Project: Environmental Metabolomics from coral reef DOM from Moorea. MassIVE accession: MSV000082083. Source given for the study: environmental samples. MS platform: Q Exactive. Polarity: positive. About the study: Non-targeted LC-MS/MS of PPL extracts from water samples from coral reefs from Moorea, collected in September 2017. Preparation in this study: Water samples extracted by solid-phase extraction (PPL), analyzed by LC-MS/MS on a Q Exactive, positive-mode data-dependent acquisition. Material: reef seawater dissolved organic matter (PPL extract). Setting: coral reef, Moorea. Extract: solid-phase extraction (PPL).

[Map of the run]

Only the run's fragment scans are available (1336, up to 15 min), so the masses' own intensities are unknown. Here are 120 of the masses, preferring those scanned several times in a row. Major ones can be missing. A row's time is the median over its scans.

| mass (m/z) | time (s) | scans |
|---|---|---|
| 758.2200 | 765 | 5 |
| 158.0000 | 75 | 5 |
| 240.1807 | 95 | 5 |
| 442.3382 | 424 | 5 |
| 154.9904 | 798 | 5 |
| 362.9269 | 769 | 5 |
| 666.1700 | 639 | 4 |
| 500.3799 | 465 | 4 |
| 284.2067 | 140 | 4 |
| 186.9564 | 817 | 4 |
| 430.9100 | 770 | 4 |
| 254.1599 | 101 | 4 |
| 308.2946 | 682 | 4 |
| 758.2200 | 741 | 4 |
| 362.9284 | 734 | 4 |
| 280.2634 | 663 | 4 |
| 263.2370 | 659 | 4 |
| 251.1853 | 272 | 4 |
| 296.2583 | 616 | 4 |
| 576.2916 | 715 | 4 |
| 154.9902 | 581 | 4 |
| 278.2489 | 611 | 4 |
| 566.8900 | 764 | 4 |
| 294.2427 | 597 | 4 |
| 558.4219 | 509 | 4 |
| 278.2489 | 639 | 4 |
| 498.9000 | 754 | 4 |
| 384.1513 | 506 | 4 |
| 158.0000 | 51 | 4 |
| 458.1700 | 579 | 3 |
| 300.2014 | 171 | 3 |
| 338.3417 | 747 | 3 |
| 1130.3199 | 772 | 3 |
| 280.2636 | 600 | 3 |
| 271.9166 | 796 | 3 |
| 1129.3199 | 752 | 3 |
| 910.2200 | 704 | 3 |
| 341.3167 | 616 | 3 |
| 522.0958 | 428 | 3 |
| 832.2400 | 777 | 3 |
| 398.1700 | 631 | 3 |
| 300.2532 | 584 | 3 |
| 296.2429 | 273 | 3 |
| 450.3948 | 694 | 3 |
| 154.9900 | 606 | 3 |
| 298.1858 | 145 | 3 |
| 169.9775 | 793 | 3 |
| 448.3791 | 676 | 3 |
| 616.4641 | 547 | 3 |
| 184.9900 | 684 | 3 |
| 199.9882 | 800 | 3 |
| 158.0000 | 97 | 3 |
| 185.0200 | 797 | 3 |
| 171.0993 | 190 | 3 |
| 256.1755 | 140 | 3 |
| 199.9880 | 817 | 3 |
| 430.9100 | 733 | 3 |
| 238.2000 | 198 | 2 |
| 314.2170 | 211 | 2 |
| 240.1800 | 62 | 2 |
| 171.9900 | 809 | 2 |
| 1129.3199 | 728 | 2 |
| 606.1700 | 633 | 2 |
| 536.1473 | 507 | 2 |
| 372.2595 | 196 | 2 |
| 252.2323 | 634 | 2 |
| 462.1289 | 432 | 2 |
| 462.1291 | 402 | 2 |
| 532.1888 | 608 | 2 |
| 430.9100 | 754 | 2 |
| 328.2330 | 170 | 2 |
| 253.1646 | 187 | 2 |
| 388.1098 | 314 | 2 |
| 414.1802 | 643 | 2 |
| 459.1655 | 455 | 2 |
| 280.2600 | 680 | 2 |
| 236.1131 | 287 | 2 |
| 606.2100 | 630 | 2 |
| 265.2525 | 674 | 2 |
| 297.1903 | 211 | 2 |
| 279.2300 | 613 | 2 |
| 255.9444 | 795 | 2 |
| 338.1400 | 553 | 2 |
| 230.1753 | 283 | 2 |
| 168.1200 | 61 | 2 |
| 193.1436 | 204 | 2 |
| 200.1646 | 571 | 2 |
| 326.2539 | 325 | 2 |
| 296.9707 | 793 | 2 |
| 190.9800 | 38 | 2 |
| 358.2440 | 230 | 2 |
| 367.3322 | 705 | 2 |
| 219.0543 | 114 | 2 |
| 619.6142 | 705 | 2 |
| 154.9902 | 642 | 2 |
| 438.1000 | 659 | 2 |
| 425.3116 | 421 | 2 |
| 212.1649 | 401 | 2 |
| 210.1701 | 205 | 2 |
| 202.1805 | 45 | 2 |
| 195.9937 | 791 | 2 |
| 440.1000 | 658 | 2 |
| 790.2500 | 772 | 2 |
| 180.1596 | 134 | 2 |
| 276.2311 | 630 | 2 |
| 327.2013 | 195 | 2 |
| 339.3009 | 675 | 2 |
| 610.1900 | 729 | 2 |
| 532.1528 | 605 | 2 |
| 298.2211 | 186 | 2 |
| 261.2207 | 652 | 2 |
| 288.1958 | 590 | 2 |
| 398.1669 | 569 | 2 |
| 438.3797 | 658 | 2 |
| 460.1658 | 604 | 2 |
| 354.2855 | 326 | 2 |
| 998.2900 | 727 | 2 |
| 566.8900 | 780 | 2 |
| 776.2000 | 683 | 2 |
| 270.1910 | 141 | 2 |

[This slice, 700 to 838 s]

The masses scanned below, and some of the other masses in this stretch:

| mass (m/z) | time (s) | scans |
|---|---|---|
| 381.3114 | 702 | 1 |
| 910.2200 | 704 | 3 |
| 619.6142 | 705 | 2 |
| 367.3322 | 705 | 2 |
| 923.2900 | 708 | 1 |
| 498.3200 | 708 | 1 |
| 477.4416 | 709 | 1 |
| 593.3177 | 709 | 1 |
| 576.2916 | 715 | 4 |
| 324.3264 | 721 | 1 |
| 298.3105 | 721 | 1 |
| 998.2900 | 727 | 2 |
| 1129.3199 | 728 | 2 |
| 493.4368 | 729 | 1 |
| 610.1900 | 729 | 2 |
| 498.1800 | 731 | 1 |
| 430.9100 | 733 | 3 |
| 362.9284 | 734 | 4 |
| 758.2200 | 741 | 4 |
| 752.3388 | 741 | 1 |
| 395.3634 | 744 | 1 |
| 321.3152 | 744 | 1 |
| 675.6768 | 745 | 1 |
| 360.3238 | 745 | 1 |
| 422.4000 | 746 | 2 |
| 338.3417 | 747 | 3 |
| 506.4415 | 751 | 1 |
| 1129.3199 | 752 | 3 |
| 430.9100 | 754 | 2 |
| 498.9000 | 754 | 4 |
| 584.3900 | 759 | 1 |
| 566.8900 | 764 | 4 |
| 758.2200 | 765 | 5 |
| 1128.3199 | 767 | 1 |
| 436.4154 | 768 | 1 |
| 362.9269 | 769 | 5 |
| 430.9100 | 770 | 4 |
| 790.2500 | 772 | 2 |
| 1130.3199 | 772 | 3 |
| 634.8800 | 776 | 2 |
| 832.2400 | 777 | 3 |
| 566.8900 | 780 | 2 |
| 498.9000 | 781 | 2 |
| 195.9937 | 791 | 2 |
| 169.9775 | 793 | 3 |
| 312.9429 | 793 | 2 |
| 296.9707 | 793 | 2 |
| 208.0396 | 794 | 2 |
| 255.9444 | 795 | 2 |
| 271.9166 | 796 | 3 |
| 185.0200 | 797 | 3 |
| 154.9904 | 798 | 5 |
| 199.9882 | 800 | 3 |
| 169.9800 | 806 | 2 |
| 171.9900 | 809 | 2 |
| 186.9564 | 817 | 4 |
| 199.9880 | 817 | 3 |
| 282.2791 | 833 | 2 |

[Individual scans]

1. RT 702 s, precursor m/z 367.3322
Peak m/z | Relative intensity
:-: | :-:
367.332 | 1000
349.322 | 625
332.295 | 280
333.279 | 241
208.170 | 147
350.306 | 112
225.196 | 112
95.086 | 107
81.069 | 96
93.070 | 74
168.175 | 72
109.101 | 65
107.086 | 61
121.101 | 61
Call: The ion is C22H43N2O2+. (p = 0.99).
Peaks: 81.069 = C6H9+ | 93.070 = C7H9+ | 95.086 = C7H11+ | 107.086 = C8H11+ | 109.101 = C8H13+ | 121.101 = C9H13+ | 168.175 = C11H22N+ | 208.170 = C13H22NO+ | 225.196 = C13H25N2O+ | 332.295 = C22H38NO+ loss of H2O + NH3 | 349.322 = C22H41N2O+ loss of H2O | 350.306 = C22H40NO2+ loss of NH3 | 367.332 = C22H43N2O2+ precursor

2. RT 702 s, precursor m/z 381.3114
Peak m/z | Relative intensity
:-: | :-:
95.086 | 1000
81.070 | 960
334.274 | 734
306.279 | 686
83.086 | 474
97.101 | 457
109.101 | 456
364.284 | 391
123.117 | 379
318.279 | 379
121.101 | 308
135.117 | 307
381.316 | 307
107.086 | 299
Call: The ion is C22H41N2O3+. (p = 0.96).
Peaks: 81.070 = C6H9+ | 83.086 = C6H11+ | 95.086 = C7H11+ | 97.101 = C7H13+ | 107.086 = C8H11+ | 109.101 = C8H13+ | 121.101 = C9H13+ | 123.117 = C9H15+ | 135.117 = C10H15+ | 306.279 = C20H36NO+ loss of C2H5NO2 | 318.279 = C21H36NO+ loss of CH5NO2 | 334.274 = C21H36NO2+ loss of CH5NO | 364.284 = C22H38NO3+ loss of NH3 | 381.316 = C22H41N2O3+ precursor

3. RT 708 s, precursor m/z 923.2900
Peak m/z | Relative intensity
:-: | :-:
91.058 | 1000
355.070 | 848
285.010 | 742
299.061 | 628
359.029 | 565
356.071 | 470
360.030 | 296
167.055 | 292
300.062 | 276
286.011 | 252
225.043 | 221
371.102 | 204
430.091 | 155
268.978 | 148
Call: Reads as siloxane background ion. (p = 0.95)

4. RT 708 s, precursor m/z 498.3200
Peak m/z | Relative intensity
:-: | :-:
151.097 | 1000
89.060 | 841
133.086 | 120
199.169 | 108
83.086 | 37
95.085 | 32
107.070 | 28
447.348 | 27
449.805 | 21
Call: Ion formula probably C25H49KNO6+. Another ion of the same compound would help confirm this. (p = 0.53).
Peaks: 151.097 = C6H15O4+ | 199.169 = C12H23O2+

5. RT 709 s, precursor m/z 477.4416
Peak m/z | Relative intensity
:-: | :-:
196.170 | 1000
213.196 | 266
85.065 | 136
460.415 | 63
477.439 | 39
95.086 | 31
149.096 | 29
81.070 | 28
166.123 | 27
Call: Ion formula probably C30H57N2O2+. (p = 0.84).
Peaks: 85.065 = C5H9O+ | 196.170 = C12H22NO+ | 213.196 = C12H25N2O+ | 460.415 = C30H54NO2+ loss of NH3 | 477.439 = C30H57N2O2+ precursor

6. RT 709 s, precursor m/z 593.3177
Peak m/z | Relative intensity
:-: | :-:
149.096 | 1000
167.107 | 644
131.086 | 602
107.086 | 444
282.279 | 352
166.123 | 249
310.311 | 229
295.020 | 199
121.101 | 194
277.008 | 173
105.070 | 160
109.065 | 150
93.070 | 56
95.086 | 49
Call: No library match. No confident formula. Fragments with one fitting formula: 166.123 C10H16NO+, 149.096 C10H13O+, 131.086 C10H11+, 121.101 C9H13+, 109.065 C7H9O+, 107.086 C8H11+, 105.070 C8H9+, 93.070 C7H9+.

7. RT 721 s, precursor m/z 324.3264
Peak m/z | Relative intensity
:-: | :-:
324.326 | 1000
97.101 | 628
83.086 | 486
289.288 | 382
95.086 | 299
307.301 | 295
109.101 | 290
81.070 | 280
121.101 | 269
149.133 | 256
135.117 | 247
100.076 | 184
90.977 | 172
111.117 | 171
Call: Probably FA 21:1 amide, C21H41NO, as [M+H]+. (p = 0.72).
Peaks: 81.070 = C6H9+ | 83.086 = C6H11+ | 95.086 = C7H11+ | 97.101 = C7H13+ | 100.076 = C5H10NO+ | 109.101 = C8H13+ | 111.117 = C8H15+ | 121.101 = C9H13+ | 135.117 = C10H15+ | 149.133 = C11H17+ | 289.288 = C21H37+ loss of H2O + NH3 | 307.301 = C21H39O+ loss of NH3 | 324.326 = C21H42NO+ precursor

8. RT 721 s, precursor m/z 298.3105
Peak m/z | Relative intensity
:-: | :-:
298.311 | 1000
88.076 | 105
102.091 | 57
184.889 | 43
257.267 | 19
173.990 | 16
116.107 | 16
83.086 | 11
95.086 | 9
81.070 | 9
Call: [M+H]+ of C19H39NO; a weak lead is nonadecanamide, CCCCCCCCCCCCCCCCCCC(N)=O or something close to it. (p = 0.51).
Chance of each structure for C19H39NO [M+H]+: 27% nonadecanamide, CCCCCCCCCCCCCCCCCCC(N)=O | 73% something else
Peaks: 81.070 = C6H9+ | 83.086 = C6H11+ | 88.076 = C4H10NO+ | 95.086 = C7H11+ | 102.091 = C5H12NO+ | 116.107 = C6H14NO+ | 298.311 = C19H40NO+ precursor

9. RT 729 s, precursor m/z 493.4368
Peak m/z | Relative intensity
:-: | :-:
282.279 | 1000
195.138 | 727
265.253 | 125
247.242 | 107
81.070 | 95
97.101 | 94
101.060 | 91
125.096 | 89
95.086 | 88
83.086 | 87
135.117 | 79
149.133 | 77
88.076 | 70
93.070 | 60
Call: Ion formula probably C30H57N2O3+. (p = 0.58).
Peaks: 81.070 = C6H9+ | 83.086 = C6H11+ | 88.076 = C4H10NO+ | 93.070 = C7H9+ | 95.086 = C7H11+ | 97.101 = C7H13+ | 101.060 = C5H9O2+ | 125.096 = C8H13O+ | 135.117 = C10H15+ | 149.133 = C11H17+ | 195.138 = C12H19O2+ | 247.242 = C18H31+ | 265.253 = C18H33O+ | 282.279 = C18H36NO+

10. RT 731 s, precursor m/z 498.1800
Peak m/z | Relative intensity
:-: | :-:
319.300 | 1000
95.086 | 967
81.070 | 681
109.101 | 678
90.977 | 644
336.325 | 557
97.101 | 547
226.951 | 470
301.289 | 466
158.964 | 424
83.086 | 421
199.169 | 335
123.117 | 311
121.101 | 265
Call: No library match. No confident formula. Fragments with one fitting formula: 123.117 C9H15+, 121.101 C9H13+, 109.101 C8H13+, 97.101 C7H13+, 95.086 C7H11+, 83.086 C6H11+, 81.070 C6H9+.

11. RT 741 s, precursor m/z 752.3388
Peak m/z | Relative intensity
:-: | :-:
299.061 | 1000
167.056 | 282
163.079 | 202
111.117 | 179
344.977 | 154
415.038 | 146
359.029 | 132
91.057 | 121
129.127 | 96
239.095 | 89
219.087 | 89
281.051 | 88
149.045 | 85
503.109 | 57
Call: Reads as siloxane background ion. (p = 0.95)

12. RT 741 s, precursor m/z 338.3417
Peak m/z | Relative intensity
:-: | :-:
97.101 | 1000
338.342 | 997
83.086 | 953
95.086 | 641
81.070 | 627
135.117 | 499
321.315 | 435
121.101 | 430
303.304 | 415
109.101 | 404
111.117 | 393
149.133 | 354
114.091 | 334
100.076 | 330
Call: The ion is C22H44NO+. (p = 1.00). Likely class: Fatty Acyls. May be an in-source fragment.
Peaks: 81.070 = C6H9+ | 83.086 = C6H11+ | 95.086 = C7H11+ | 97.101 = C7H13+ | 100.076 = C5H10NO+ | 109.101 = C8H13+ | 111.117 = C8H15+ | 114.091 = C6H12NO+ | 121.101 = C9H13+ | 135.117 = C10H15+ | 149.133 = C11H17+ | 303.304 = C22H39+ loss of H2O + NH3 | 321.315 = C22H41O+ loss of NH3 | 338.342 = C22H44NO+ precursor

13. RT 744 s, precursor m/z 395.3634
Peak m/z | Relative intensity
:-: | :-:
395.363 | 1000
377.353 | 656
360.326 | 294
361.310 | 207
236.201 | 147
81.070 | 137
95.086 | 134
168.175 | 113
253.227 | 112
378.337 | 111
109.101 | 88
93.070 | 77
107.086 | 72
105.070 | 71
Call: The ion is C24H47N2O2+. (p = 0.99).
Peaks: 81.070 = C6H9+ | 93.070 = C7H9+ | 95.086 = C7H11+ | 105.070 = C8H9+ | 107.086 = C8H11+ | 109.101 = C8H13+ | 168.175 = C11H22N+ | 236.201 = C15H26NO+ | 253.227 = C15H29N2O+ | 360.326 = C24H42NO+ loss of H2O + NH3 | 377.353 = C24H45N2O+ loss of H2O | 378.337 = C24H44NO2+ loss of NH3 | 395.363 = C24H47N2O2+ precursor

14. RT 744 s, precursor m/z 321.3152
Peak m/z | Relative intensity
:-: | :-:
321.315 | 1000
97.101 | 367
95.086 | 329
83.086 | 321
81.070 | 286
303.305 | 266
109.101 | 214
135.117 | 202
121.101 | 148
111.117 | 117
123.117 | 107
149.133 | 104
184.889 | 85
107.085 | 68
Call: The ion is C22H41O+. (p = 1.00). Likely class: Fatty Acyls. May be an in-source fragment.
Peaks: 81.070 = C6H9+ | 83.086 = C6H11+ | 95.086 = C7H11+ | 97.101 = C7H13+ | 107.085 = C8H11+ | 109.101 = C8H13+ | 111.117 = C8H15+ | 121.101 = C9H13+ | 123.117 = C9H15+ | 135.117 = C10H15+ | 149.133 = C11H17+ | 303.305 = C22H39+ loss of H2O | 321.315 = C22H41O+ precursor

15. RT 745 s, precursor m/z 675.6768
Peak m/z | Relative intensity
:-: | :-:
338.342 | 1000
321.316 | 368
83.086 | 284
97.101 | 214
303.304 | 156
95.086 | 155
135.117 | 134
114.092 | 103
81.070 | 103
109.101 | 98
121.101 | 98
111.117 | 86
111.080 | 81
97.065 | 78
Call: The ion is C44H87N2O2+. (p = 0.99). Likely class: Fatty Acyls.
Peaks: 81.070 = C6H9+ | 83.086 = C6H11+ | 95.086 = C7H11+ | 97.065 = C6H9O+ | 97.101 = C7H13+ | 109.101 = C8H13+ | 111.080 = C7H11O+ | 111.117 = C8H15+ | 114.092 = C6H12NO+ | 121.101 = C9H13+ | 135.117 = C10H15+ | 303.304 = C22H39+ | 321.316 = C22H41O+ | 338.342 = C22H44NO+

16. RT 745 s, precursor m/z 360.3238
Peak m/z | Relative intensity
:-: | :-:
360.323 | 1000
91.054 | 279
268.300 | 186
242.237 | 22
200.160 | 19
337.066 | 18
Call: Tentatively the lipid FA 22:1 amide (C22H43NO, [M+Na]+). Another ion of the same compound would help confirm this. (p = 0.51).
Peaks: 91.054 = C7H7+ | 268.300 = C18H38N+ loss of C4H5NaO | 360.323 = C22H43NNaO+ precursor

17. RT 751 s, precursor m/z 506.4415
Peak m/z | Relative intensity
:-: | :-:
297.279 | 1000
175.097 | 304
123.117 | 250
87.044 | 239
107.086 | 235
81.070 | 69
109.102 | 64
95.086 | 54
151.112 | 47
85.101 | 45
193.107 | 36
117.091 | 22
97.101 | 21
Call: C28H60NO6+; most likely C28H56O6 as [M+NH4]+. No structure assigned. A better scan would help confirm this. (p = 0.80).
Peaks: 81.070 = C6H9+ | 85.101 = C6H13+ | 87.044 = C4H7O2+ | 95.086 = C7H11+ | 107.086 = C8H11+ | 109.102 = C8H13+ | 123.117 = C9H15+ | 151.112 = C10H15O+ | 175.097 = C8H15O4+

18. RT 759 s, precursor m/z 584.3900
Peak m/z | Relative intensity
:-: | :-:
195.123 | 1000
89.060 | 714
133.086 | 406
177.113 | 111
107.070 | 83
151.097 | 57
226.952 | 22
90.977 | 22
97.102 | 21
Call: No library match. No confident formula. Fragments with one fitting formula: 133.086 C6H13O3+, 107.070 C4H11O3+, 89.060 C4H9O2+. Often a marker: 133.086 (polyethylene glycol unit), 89.060 (polyethylene glycol unit); isomers are possible.

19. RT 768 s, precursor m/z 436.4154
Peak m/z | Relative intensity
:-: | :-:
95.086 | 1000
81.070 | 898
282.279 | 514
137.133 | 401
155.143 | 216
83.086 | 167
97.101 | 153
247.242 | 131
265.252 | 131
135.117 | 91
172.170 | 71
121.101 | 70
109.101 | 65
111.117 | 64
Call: Ion formula probably C28H54NO2+. (p = 0.68).
Peaks: 81.070 = C6H9+ | 83.086 = C6H11+ | 95.086 = C7H11+ | 97.101 = C7H13+ | 109.101 = C8H13+ | 111.117 = C8H15+ | 121.101 = C9H13+ | 135.117 = C10H15+ | 137.133 = C10H17+ | 155.143 = C10H19O+ | 172.170 = C10H22NO+ | 247.242 = C18H31+ | 265.252 = C18H33O+ | 282.279 = C18H36NO+

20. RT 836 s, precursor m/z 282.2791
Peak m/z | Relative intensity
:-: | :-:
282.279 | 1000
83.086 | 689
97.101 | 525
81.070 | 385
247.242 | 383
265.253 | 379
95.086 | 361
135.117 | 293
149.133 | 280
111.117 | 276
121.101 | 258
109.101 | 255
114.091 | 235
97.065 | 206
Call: Tentatively the lipid FA 18:1 amide (C18H35NO, [M+H]+). (p = 0.52).
Peaks: 81.070 = C6H9+ | 83.086 = C6H11+ | 95.086 = C7H11+ | 97.065 = C6H9O+ | 97.101 = C7H13+ | 109.101 = C8H13+ | 111.117 = C8H15+ | 114.091 = C6H12NO+ | 121.101 = C9H13+ | 135.117 = C10H15+ | 149.133 = C11H17+ | 247.242 = C18H31+ loss of H2O + NH3 | 265.253 = C18H33O+ loss of NH3 | 282.279 = C18H36NO+ precursor

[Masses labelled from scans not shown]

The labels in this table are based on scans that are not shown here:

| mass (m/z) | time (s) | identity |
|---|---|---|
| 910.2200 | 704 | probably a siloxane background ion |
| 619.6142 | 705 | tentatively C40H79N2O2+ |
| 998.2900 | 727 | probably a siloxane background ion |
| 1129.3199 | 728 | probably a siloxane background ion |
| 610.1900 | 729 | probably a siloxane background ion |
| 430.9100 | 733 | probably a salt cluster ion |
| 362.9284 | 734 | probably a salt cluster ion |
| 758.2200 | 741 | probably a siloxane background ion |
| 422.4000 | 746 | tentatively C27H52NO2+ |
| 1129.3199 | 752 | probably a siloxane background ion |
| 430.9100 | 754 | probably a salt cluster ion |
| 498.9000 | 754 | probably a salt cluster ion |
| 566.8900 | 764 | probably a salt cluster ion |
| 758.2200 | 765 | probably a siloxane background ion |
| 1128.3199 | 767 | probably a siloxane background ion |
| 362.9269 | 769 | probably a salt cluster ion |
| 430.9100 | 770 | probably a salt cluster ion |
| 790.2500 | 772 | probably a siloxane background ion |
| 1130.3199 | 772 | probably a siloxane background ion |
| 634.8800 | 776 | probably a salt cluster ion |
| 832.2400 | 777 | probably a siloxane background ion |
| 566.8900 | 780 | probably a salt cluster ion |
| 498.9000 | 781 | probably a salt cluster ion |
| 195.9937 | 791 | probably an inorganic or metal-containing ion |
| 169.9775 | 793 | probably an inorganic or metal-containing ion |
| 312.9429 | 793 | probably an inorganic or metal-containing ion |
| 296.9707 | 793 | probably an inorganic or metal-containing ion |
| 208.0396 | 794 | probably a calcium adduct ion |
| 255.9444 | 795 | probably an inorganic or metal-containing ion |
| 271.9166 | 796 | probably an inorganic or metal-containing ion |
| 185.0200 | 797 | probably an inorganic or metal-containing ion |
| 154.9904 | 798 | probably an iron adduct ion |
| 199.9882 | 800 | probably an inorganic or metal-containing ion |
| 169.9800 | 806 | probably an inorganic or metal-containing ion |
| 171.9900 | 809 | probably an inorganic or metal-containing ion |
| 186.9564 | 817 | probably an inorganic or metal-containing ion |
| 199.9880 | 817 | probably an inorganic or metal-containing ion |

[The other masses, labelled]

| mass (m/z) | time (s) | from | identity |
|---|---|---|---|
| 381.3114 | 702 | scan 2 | C22H41N2O3+ |
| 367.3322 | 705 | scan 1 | C22H43N2O2+ |
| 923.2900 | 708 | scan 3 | probably a siloxane background ion |
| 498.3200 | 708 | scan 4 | tentatively C25H49KNO6+ |
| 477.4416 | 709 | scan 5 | tentatively C30H57N2O2+ |
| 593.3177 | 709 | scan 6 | unknown |
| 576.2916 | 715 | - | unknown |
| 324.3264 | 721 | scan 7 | likely FA 21:1 amide, C21H41NO [M+H]+ |
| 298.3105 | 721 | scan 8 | tentatively nonadecanamide or an isomer, C19H39NO [M+H]+ |
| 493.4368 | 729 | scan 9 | tentatively C30H57N2O3+ |
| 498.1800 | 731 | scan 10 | unknown |
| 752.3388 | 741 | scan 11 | probably a siloxane background ion |
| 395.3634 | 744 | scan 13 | C24H47N2O2+ |
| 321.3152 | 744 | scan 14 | C22H41O+ |
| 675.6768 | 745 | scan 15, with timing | probably [2M+H]+ of the molecule that gives 360.3238 (tentatively FA 22:1 amide), usually a lab contaminant |
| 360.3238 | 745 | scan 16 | tentatively FA 22:1 amide, C22H43NO [M+Na]+, usually a lab contaminant |
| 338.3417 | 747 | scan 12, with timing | probably [M+H]+ of the molecule that gives 360.3238 (tentatively FA 22:1 amide), usually a lab contaminant |
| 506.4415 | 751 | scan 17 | probably C28H56O6 [M+NH4]+ |
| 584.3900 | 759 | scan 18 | unknown |
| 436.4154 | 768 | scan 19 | tentatively C28H54NO2+ |
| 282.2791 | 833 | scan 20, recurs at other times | tentatively FA 18:1 amide, C18H35NO [M+H]+, usually a lab contaminant (perhaps background, or a peak's tail) |

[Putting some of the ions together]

- At 745 s, 3 masses probably come from one molecule, tentatively FA 22:1 amide (C22H43NO), usually a lab contaminant: 360.3238 [M+Na]+, 338.3417 [M+H]+ and 675.6768 [2M+H]+.